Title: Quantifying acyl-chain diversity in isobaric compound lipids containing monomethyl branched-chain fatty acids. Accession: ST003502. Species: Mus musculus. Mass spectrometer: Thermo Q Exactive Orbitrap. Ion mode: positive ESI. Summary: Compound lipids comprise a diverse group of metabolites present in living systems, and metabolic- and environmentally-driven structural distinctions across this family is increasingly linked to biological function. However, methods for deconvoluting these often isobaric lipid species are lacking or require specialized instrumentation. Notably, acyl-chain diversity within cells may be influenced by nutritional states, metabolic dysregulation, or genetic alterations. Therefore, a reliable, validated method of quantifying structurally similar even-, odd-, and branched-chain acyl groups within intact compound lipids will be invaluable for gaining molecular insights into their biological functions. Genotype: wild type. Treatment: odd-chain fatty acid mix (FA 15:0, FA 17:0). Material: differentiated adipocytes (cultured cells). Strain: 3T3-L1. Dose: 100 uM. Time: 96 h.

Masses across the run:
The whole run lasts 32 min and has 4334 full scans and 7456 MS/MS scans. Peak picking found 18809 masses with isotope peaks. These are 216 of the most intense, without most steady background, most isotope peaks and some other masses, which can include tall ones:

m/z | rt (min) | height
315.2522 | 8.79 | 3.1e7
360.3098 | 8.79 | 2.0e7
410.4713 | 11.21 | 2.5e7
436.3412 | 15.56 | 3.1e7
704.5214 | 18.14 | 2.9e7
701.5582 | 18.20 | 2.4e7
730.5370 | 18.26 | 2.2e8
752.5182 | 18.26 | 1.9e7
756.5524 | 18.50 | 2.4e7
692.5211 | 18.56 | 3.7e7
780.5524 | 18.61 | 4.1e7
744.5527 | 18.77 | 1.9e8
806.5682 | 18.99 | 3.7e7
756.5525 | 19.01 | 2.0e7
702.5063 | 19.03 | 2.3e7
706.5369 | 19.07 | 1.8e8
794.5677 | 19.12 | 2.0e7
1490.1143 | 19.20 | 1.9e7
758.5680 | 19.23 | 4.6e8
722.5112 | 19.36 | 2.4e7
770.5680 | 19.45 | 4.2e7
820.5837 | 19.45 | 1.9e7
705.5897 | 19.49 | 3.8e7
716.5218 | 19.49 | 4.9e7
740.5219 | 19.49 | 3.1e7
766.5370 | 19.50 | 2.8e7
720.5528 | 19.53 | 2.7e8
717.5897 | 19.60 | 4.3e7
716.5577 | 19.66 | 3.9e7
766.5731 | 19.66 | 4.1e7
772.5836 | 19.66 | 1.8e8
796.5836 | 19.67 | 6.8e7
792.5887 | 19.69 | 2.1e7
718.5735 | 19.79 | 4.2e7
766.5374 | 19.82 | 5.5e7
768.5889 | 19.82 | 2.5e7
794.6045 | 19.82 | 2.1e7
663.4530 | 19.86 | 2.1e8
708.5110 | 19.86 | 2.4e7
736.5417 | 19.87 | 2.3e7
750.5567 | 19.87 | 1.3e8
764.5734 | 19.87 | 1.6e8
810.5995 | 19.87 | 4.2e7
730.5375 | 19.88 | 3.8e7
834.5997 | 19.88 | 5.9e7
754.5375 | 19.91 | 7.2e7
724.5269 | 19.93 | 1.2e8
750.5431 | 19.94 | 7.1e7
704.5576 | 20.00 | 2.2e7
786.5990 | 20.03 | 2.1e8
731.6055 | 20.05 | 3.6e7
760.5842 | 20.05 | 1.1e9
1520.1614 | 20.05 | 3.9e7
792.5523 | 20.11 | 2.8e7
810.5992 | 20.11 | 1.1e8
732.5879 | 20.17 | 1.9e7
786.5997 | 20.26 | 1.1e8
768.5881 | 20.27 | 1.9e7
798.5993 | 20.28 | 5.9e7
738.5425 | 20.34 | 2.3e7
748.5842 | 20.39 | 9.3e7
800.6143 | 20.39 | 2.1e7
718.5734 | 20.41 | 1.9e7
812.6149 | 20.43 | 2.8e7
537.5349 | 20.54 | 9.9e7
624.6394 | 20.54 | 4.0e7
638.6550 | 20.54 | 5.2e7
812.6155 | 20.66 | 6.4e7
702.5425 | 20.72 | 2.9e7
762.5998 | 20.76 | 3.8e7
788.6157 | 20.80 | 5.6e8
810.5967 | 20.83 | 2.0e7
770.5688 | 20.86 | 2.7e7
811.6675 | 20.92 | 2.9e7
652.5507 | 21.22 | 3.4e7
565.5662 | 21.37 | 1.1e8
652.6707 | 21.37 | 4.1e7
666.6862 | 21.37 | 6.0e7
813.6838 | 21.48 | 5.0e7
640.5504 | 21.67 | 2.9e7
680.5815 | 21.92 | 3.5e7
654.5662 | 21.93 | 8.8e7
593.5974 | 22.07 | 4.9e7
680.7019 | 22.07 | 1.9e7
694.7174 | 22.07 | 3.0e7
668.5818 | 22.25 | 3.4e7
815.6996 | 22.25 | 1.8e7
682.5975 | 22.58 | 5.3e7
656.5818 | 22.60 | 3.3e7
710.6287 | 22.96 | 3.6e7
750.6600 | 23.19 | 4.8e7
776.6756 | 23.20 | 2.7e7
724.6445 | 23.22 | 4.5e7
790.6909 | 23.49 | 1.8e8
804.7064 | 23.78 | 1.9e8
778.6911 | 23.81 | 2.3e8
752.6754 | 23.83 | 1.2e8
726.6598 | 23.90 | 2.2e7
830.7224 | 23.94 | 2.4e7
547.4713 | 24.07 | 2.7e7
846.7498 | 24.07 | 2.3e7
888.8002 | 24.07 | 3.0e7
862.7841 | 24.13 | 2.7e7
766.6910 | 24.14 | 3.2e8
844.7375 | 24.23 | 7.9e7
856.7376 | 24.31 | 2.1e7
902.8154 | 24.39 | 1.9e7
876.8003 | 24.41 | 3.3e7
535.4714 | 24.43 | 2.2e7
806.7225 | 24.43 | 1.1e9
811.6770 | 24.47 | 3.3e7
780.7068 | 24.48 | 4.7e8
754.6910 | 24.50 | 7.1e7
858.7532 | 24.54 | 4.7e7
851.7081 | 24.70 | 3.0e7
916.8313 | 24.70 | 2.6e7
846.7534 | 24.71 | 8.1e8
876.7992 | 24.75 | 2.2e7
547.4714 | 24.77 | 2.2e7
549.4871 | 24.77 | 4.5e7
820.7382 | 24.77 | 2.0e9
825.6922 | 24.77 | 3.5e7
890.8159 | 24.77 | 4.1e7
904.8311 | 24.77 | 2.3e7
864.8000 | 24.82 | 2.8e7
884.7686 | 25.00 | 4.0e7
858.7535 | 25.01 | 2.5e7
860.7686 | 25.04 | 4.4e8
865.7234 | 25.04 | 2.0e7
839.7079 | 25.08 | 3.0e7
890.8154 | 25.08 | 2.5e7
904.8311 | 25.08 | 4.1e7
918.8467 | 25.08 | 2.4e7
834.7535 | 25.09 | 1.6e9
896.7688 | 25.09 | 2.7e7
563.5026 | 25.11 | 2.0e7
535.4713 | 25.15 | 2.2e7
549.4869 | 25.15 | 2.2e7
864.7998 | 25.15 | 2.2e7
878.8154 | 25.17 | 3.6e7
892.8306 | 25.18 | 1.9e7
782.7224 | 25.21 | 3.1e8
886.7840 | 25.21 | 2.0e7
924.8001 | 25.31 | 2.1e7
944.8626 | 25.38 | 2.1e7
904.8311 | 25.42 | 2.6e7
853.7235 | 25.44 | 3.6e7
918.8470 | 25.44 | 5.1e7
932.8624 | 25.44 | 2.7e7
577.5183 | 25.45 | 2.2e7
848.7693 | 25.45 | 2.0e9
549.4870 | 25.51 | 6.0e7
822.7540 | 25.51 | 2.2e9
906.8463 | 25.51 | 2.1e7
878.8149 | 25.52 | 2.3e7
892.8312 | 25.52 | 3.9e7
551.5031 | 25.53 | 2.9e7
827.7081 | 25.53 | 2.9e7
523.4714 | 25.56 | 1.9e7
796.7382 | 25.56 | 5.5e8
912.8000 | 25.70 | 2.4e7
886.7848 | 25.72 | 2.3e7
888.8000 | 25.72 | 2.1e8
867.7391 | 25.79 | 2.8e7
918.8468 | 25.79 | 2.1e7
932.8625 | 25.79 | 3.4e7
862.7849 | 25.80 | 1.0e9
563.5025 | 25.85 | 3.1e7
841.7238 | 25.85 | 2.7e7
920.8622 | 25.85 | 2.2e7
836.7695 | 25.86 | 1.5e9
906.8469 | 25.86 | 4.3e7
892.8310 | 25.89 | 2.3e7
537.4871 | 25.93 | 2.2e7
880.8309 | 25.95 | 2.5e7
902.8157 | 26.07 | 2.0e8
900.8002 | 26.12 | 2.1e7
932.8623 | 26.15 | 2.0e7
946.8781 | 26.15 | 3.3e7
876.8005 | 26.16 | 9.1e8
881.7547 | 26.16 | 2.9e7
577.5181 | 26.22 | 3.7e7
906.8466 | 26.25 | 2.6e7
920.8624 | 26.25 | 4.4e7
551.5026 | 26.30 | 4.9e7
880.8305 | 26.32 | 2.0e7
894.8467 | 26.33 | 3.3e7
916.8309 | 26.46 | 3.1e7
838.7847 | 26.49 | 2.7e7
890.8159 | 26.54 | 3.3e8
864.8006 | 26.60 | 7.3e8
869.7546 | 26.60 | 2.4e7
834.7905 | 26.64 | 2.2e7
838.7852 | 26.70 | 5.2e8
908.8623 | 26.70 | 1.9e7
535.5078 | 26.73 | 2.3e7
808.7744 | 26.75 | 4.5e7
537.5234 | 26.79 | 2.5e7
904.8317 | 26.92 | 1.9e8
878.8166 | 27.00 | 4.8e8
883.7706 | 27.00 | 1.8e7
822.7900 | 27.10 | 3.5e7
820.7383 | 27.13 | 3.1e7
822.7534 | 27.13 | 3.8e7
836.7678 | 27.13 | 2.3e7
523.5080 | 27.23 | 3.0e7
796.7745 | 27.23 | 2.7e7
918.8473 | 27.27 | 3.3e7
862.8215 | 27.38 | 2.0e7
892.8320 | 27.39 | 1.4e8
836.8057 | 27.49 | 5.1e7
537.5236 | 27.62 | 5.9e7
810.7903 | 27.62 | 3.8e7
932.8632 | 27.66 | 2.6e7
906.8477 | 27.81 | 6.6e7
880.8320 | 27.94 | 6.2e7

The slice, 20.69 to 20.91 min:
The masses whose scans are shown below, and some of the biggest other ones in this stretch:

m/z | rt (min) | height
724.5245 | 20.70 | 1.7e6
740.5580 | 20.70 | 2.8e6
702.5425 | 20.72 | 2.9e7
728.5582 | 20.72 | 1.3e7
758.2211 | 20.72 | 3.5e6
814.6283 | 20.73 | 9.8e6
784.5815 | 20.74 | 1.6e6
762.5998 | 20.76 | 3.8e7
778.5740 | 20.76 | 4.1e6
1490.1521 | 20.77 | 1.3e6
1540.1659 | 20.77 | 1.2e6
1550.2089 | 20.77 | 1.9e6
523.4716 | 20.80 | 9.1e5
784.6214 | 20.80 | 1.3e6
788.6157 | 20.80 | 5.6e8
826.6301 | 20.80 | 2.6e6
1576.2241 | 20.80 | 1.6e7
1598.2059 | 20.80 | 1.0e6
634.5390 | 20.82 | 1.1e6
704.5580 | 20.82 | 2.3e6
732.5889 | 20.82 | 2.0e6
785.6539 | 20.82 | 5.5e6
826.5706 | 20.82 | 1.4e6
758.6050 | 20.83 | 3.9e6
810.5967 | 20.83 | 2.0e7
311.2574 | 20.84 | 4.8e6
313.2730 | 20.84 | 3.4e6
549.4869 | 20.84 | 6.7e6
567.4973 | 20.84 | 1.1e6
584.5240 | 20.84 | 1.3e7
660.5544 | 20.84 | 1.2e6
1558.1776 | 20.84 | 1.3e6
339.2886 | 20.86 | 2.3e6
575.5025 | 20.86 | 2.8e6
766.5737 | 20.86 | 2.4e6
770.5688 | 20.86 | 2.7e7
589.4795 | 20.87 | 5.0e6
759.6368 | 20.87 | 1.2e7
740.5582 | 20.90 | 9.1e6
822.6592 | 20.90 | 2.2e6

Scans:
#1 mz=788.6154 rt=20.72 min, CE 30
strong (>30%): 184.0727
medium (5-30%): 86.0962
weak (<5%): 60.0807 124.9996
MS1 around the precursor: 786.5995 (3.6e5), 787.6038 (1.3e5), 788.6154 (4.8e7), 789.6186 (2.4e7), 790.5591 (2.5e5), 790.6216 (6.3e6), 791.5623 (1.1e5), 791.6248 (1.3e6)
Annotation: [M+H]+ of PC 36:1, C44H86NO8P. Estimated probability 0.96.
Annotated peaks:
86.0962 = C5H12N+
184.0727 = C5H15NO4P+

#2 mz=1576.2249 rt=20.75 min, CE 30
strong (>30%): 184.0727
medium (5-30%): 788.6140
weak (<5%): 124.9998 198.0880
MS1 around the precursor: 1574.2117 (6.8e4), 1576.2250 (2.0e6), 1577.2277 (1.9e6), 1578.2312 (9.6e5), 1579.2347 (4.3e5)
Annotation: Appears at about the same time as scan 1, and the two masses fit one molecule, C44H86NO8P, as [M+H]+ there and [2M+H]+ here. [2M+H]+ of PC 36:1, C44H86NO8P. This ion alone may not settle the call. Estimated probability 0.90.
Annotated peaks:
184.0727 = C5H15NO4P+

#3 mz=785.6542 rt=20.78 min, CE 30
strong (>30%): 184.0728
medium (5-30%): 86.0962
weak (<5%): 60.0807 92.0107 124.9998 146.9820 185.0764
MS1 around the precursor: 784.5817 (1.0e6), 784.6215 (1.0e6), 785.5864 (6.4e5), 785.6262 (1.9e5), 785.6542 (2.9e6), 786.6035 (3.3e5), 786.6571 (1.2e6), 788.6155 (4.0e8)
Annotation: [M+H]+ of SM 40:2;O2, C45H89N2O6P. Estimated probability 0.98.
Annotated peaks:
86.0962 = C5H12N+
184.0728 = C5H15NO4P+

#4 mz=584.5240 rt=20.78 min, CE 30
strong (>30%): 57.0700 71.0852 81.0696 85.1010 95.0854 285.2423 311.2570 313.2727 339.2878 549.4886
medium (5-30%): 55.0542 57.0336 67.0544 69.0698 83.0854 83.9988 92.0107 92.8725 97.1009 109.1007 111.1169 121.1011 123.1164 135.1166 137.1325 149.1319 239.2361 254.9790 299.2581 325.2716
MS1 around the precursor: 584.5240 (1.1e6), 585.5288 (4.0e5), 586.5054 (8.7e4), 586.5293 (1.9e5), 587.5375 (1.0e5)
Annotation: [M+NH4]+ of DG 32:1, C35H66O5 (rule-based lipid annotation).
Annotated peaks:
55.0542 = C4H7+
57.0336 = C3H5O+
57.0700 = C4H9+
67.0544 = C5H7+
69.0698 = C5H9+
71.0852 = C5H11+
81.0696 = C6H9+
83.0854 = C6H11+
85.1010 = C6H13+
95.0854 = C7H11+
97.1009 = C7H13+
109.1007 = C8H13+
111.1169 = C8H15+
121.1011 = C9H13+
123.1164 = C9H15+
135.1166 = C10H15+
137.1325 = C10H17+
149.1319 = C11H17+
239.2361 = C16H31O+
285.2423 = C17H33O3+
299.2581 = C18H35O3+
311.2570 = C19H35O3+
313.2727 = C19H37O3+
339.2878 = C21H39O3+

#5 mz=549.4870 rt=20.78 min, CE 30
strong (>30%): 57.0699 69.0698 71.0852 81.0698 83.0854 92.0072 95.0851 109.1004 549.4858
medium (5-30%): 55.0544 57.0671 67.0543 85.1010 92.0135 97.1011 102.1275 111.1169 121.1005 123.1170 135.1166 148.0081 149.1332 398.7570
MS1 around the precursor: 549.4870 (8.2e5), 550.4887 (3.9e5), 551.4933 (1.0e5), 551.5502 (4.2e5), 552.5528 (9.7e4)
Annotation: Likely formula C35H66O5 ([M+H-H2O]+, ion C35H65O4+). Estimated probability 0.92. Likely class: Glycerolipids.
Annotated peaks:
55.0544 = C4H7+
57.0699 = C4H9+
67.0543 = C5H7+
69.0698 = C5H9+
71.0852 = C5H11+
81.0698 = C6H9+
83.0854 = C6H11+
85.1010 = C6H13+
95.0851 = C7H11+
97.1011 = C7H13+
109.1004 = C8H13+
111.1169 = C8H15+
121.1005 = C9H13+
123.1170 = C9H15+
135.1166 = C10H15+
549.4858 = precursor

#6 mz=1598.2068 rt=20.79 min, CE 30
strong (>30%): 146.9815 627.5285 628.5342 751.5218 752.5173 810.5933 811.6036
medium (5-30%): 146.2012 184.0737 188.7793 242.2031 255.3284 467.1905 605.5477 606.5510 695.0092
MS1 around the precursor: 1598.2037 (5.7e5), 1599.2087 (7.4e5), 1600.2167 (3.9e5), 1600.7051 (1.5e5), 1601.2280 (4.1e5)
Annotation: Comes out with scan 1, and the two masses fit one molecule, C44H86NO8P, as [M+H]+ there and [2M+Na]+ here. So this ion is probably C88H172N2NaO16P2+.

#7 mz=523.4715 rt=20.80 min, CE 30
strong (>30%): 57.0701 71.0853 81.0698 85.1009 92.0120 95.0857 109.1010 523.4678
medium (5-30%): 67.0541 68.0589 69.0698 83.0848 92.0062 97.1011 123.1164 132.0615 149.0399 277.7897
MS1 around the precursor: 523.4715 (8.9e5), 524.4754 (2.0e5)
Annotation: Likely formula C33H64O5 ([M+H-H2O]+, ion C33H63O4+). Estimated probability 0.92. Likely class: Glycerolipids.
Annotated peaks:
57.0701 = C4H9+
67.0541 = C5H7+
69.0698 = C5H9+
71.0853 = C5H11+
81.0698 = C6H9+
83.0848 = C6H11+
85.1009 = C6H13+
95.0857 = C7H11+
97.1011 = C7H13+
109.1010 = C8H13+
123.1164 = C9H15+
523.4678 = precursor

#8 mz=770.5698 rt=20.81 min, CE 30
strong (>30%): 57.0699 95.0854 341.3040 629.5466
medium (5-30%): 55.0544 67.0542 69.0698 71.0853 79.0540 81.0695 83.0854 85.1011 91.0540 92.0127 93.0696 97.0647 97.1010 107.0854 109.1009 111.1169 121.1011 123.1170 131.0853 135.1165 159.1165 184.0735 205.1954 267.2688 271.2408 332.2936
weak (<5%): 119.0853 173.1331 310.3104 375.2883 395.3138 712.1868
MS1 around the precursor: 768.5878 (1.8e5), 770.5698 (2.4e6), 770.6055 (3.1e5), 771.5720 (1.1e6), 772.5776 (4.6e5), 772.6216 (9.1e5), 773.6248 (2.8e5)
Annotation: Composition C43H81NO8P+; not identified further. Estimated probability 1.00. Likely class: Glycerophospholipids.
Annotated peaks:
55.0544 = C4H7+
57.0699 = C4H9+
67.0542 = C5H7+
69.0698 = C5H9+
71.0853 = C5H11+
79.0540 = C6H7+
81.0695 = C6H9+
83.0854 = C6H11+
85.1011 = C6H13+
91.0540 = C7H7+
93.0696 = C7H9+
95.0854 = C7H11+
97.0647 = C6H9O+
97.1010 = C7H13+
107.0854 = C8H11+
109.1009 = C8H13+
111.1169 = C8H15+
119.0853 = C9H11+
121.1011 = C9H13+
123.1170 = C9H15+
131.0853 = C10H11+
135.1165 = C10H15+
159.1165 = C12H15+
184.0735 = C5H15NO4P+
205.1954 = C15H25+
271.2408 = C20H31+
310.3104 = C20H40NO+
332.2936 = C22H38NO+
341.3040 = C21H41O3+
395.3138 = C24H43O4+
629.5466 = C41H73O4+

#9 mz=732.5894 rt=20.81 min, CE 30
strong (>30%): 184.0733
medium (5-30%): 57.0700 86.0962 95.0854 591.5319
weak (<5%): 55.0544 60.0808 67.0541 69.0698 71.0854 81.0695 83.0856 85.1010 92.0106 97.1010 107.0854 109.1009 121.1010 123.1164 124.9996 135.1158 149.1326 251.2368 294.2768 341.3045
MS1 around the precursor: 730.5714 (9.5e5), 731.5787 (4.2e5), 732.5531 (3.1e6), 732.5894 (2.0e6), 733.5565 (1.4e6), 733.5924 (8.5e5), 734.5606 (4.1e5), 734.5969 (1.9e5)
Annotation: [M+H]+ of PC O-33:1, C41H82NO7P. Estimated probability 0.95.
Annotated peaks:
57.0700 = C4H9+
71.0854 = C5H11+
81.0695 = C6H9+
83.0856 = C6H11+
86.0962 = C5H12N+
95.0854 = C7H11+
184.0733 = C5H15NO4P+
591.5319 = C38H71O4+

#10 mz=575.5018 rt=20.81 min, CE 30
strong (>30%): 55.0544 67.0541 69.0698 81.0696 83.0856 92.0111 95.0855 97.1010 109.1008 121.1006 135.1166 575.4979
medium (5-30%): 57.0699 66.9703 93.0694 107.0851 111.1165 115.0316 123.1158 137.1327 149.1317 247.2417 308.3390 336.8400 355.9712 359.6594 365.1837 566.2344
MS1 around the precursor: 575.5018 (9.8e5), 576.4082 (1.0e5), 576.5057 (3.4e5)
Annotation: Formula only (level 4): ion C37H67O4+; adduct uncertain.
Annotated peaks:
55.0544 = C4H7+
57.0699 = C4H9+
67.0541 = C5H7+
69.0698 = C5H9+
81.0696 = C6H9+
83.0856 = C6H11+
93.0694 = C7H9+
95.0855 = C7H11+
97.1010 = C7H13+
107.0851 = C8H11+
109.1008 = C8H13+
111.1165 = C8H15+
121.1006 = C9H13+
123.1158 = C9H15+
135.1166 = C10H15+
137.1327 = C10H17+
149.1317 = C11H17+
247.2417 = C18H31+
575.4979 = precursor

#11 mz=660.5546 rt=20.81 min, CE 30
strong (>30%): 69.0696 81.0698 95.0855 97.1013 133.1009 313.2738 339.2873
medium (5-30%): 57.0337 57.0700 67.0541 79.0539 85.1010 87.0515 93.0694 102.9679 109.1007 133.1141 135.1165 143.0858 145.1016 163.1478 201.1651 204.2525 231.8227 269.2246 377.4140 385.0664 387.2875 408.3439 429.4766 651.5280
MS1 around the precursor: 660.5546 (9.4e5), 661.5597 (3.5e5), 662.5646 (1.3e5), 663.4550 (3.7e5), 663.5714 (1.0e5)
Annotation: Ion formula probably C41H74NO5+. Estimated probability 0.75.
Annotated peaks:
57.0337 = C3H5O+
57.0700 = C4H9+
67.0541 = C5H7+
69.0696 = C5H9+
79.0539 = C6H7+
81.0698 = C6H9+
85.1010 = C6H13+
93.0694 = C7H9+
95.0855 = C7H11+
97.1013 = C7H13+
109.1007 = C8H13+
133.1009 = C10H13+
135.1165 = C10H15+
143.0858 = C11H11+
145.1016 = C11H13+
163.1478 = C12H19+
313.2738 = C19H37O3+
377.4140 = C27H53+
387.2875 = C25H39O3+

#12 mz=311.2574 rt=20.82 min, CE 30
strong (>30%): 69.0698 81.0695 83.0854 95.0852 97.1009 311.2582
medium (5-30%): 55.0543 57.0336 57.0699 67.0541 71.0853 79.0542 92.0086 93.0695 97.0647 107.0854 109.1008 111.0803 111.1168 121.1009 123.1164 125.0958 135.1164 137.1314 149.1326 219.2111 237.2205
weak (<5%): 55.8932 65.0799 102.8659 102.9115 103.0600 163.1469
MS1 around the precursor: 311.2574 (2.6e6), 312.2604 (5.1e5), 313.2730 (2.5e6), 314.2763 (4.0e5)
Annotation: Elutes with scan 4, whose fragments include this mass, so it may be a piece formed before the scan. From this scan alone: Composition C19H35O3+; not identified further. Estimated probability 1.00. Likely class: Glycerolipids. Possibly formed in the source.
Annotated peaks:
55.0543 = C4H7+
57.0336 = C3H5O+
57.0699 = C4H9+
67.0541 = C5H7+
69.0698 = C5H9+
71.0853 = C5H11+
79.0542 = C6H7+
81.0695 = C6H9+
83.0854 = C6H11+
93.0695 = C7H9+
95.0852 = C7H11+
97.0647 = C6H9O+
97.1009 = C7H13+
107.0854 = C8H11+
109.1008 = C8H13+
111.0803 = C7H11O+
111.1168 = C8H15+
121.1009 = C9H13+
123.1164 = C9H15+
125.0958 = C8H13O+
135.1164 = C10H15+
137.1314 = C10H17+
149.1326 = C11H17+
163.1469 = C12H19+
219.2111 = C16H27+ loss of C3H8O3
237.2205 = C16H29O+ loss of C3H6O2
311.2582 = precursor

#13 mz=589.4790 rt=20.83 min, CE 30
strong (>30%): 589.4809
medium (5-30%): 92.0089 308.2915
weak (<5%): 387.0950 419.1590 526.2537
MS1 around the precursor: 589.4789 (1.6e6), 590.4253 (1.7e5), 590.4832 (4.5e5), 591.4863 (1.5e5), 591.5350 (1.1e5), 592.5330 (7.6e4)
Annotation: Appears at about the same time as scan 4, and the two masses fit one molecule, C35H66O5, as [M+NH4]+ there and [M+Na]+ here. The ion is then C35H66NaO5+.

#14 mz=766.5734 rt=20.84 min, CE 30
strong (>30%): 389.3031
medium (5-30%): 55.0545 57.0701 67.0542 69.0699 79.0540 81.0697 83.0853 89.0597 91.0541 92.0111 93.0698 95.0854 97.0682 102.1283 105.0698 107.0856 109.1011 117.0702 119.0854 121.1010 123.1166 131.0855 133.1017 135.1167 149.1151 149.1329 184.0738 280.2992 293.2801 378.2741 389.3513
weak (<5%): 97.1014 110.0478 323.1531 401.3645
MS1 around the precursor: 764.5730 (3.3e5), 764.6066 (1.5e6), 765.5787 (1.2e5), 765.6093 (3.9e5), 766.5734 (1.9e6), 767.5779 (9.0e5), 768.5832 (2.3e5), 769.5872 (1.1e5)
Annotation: Composition C44H81NO7P+; not identified further. Estimated probability 0.92. Likely class: Glycerophospholipids.
Annotated peaks:
55.0545 = C4H7+
57.0701 = C4H9+
67.0542 = C5H7+
69.0699 = C5H9+
79.0540 = C6H7+
81.0697 = C6H9+
83.0853 = C6H11+
91.0541 = C7H7+
93.0698 = C7H9+
95.0854 = C7H11+
97.1014 = C7H13+
102.1283 = C6H16N+
105.0698 = C8H9+
107.0856 = C8H11+
109.1011 = C8H13+
117.0702 = C9H9+
119.0854 = C9H11+
121.1010 = C9H13+
123.1166 = C9H15+
131.0855 = C10H11+
133.1017 = C10H13+
135.1167 = C10H15+
149.1329 = C11H17+
184.0738 = C5H15NO4P+
280.2992 = C19H38N+
389.3031 = C25H41O3+

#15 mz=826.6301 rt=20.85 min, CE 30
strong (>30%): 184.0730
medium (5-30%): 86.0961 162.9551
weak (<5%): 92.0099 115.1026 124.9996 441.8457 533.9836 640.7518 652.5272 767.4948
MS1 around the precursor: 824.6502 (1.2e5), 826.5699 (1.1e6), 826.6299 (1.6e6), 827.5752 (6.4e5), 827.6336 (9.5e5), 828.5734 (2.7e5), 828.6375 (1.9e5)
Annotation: Composition C47H89NO8P+; not identified further. Estimated probability 0.91. Likely class: Glycerophospholipids.
Annotated peaks:
86.0961 = C5H12N+
184.0730 = C5H15NO4P+

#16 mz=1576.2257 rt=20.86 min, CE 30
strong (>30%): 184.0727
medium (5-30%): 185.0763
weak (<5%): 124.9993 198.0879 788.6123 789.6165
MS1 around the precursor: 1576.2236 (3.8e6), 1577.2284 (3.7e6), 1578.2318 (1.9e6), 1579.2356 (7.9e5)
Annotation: Elutes with scan 1, and the two masses fit one molecule, C44H86NO8P, as [M+H]+ there and [2M+H]+ here. Probably PC 36:1, C44H86NO8P, as [2M+H]+. This ion alone may not settle the call. Estimated probability 0.90.
Annotated peaks:
124.9993 = C2H6O4P+
184.0727 = C5H15NO4P+

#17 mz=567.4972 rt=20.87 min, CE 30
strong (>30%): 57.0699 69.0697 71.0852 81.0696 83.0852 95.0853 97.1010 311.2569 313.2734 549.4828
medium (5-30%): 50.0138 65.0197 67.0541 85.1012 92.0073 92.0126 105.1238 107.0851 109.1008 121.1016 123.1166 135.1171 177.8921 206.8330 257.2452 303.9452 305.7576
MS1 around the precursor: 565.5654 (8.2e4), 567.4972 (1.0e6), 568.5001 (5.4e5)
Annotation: Appears at about the same time as scan 4, and the two masses fit one molecule, C35H66O5, as [M+NH4]+ there and [M+H]+ here. That would make the ion C35H67O5+.
Annotated peaks:
57.0699 = C4H9+
67.0541 = C5H7+
69.0697 = C5H9+
71.0852 = C5H11+
81.0696 = C6H9+
83.0852 = C6H11+
85.1012 = C6H13+
95.0853 = C7H11+
97.1010 = C7H13+
107.0851 = C8H11+
109.1008 = C8H13+
121.1016 = C9H13+
123.1166 = C9H15+
135.1171 = C10H15+
311.2569 = C19H35O3+
313.2734 = C19H37O3+

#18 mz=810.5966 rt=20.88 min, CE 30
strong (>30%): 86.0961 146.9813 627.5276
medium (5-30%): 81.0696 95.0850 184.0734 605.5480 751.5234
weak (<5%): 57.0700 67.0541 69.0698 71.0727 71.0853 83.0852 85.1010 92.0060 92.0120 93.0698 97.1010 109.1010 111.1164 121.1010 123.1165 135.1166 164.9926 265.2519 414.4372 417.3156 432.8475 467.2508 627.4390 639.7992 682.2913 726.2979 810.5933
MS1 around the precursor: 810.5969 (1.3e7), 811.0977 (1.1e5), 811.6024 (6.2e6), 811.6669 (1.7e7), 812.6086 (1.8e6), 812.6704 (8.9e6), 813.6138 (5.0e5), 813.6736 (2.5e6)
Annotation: Comes out with scan 1, and together they fit one molecule, C44H86NO8P, as [M+H]+ there and [M+Na]+ here. [M+Na]+ of PC 36:1, C44H86NO8P. This ion alone may not settle the call. Estimated probability 0.90.
Annotated peaks:
69.0698 = C5H9+
71.0853 = C5H11+
81.0696 = C6H9+
86.0961 = C5H12N+
95.0850 = C7H11+
146.9813 = C2H5NaO4P+
751.5234 = C41H77NaO8P+ loss of C3H9N
810.5933 = precursor

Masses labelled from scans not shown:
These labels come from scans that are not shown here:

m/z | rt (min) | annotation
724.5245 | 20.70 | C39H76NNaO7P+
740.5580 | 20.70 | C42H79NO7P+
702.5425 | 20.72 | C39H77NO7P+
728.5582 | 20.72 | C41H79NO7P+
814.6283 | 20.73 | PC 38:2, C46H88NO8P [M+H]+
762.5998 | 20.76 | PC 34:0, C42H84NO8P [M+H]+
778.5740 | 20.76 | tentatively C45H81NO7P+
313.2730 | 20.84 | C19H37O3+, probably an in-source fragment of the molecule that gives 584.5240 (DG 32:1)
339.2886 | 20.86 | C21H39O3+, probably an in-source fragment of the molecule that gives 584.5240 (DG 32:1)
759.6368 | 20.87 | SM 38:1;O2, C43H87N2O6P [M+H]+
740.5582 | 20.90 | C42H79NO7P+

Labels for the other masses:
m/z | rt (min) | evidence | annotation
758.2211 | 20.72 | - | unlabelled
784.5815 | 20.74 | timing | probably [M+Na]+ of the molecule that gives 762.5998 (PC 34:0)
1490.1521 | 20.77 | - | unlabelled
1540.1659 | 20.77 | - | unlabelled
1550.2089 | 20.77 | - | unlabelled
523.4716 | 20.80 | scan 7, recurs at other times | probably C33H64O5 [M+H-H2O]+ (perhaps background, or a peak's tail)
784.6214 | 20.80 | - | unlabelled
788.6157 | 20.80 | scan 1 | PC 36:1, C44H86NO8P [M+H]+
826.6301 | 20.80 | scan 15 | C47H89NO8P+
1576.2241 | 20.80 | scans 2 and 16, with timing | probably [2M+H]+ of the molecule that gives 788.6157 (PC 36:1)
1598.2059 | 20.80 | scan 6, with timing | probably [2M+Na]+ of the molecule that gives 788.6157 (PC 36:1)
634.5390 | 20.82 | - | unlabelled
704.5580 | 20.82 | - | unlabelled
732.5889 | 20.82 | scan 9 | PC O-33:1, C41H82NO7P [M+H]+
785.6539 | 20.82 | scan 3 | SM 40:2;O2, C45H89N2O6P [M+H]+
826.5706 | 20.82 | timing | probably [M+K]+ of the molecule that gives 788.6157 (PC 36:1)
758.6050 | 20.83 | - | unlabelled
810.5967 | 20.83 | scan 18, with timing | probably [M+Na]+ of the molecule that gives 788.6157 (PC 36:1)
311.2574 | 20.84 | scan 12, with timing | C19H35O3+, probably an in-source fragment of the molecule that gives 584.5240 (DG 32:1)
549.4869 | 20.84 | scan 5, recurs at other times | probably C35H66O5 [M+H-H2O]+ (perhaps background, or a peak's tail)
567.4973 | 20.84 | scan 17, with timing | probably [M+H]+ of the molecule that gives 584.5240 (DG 32:1)
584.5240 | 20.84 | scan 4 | DG 32:1, C35H66O5 [M+NH4]+
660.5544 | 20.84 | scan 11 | tentatively C41H74NO5+
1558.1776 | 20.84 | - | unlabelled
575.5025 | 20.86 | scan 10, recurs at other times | C37H67O4+ (perhaps background, or a peak's tail)
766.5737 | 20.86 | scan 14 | C44H81NO7P+
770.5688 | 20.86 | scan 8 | C43H81NO8P+
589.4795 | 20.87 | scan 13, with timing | probably [M+Na]+ of the molecule that gives 584.5240 (DG 32:1)
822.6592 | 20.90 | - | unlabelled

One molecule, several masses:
- At 20.76 min, 2 masses probably come from one molecule, PC 34:0 (C42H84NO8P): 762.5998 [M+H]+ and 784.5815 [M+Na]+.
- At 20.80 min, 5 masses probably come from one molecule, PC 36:1 (C44H86NO8P): 788.6157 [M+H]+, 810.5967 [M+Na]+, 826.5706 [M+K]+, 1576.2241 [2M+H]+ and 1598.2059 [2M+Na]+.
- At 20.84 min, 6 masses probably come from one molecule, DG 32:1 (C35H66O5): 584.5240 [M+NH4]+, 567.4973 [M+H]+, 589.4795 [M+Na]+, 311.2574 fragment, 313.2730 fragment and 339.2886 fragment.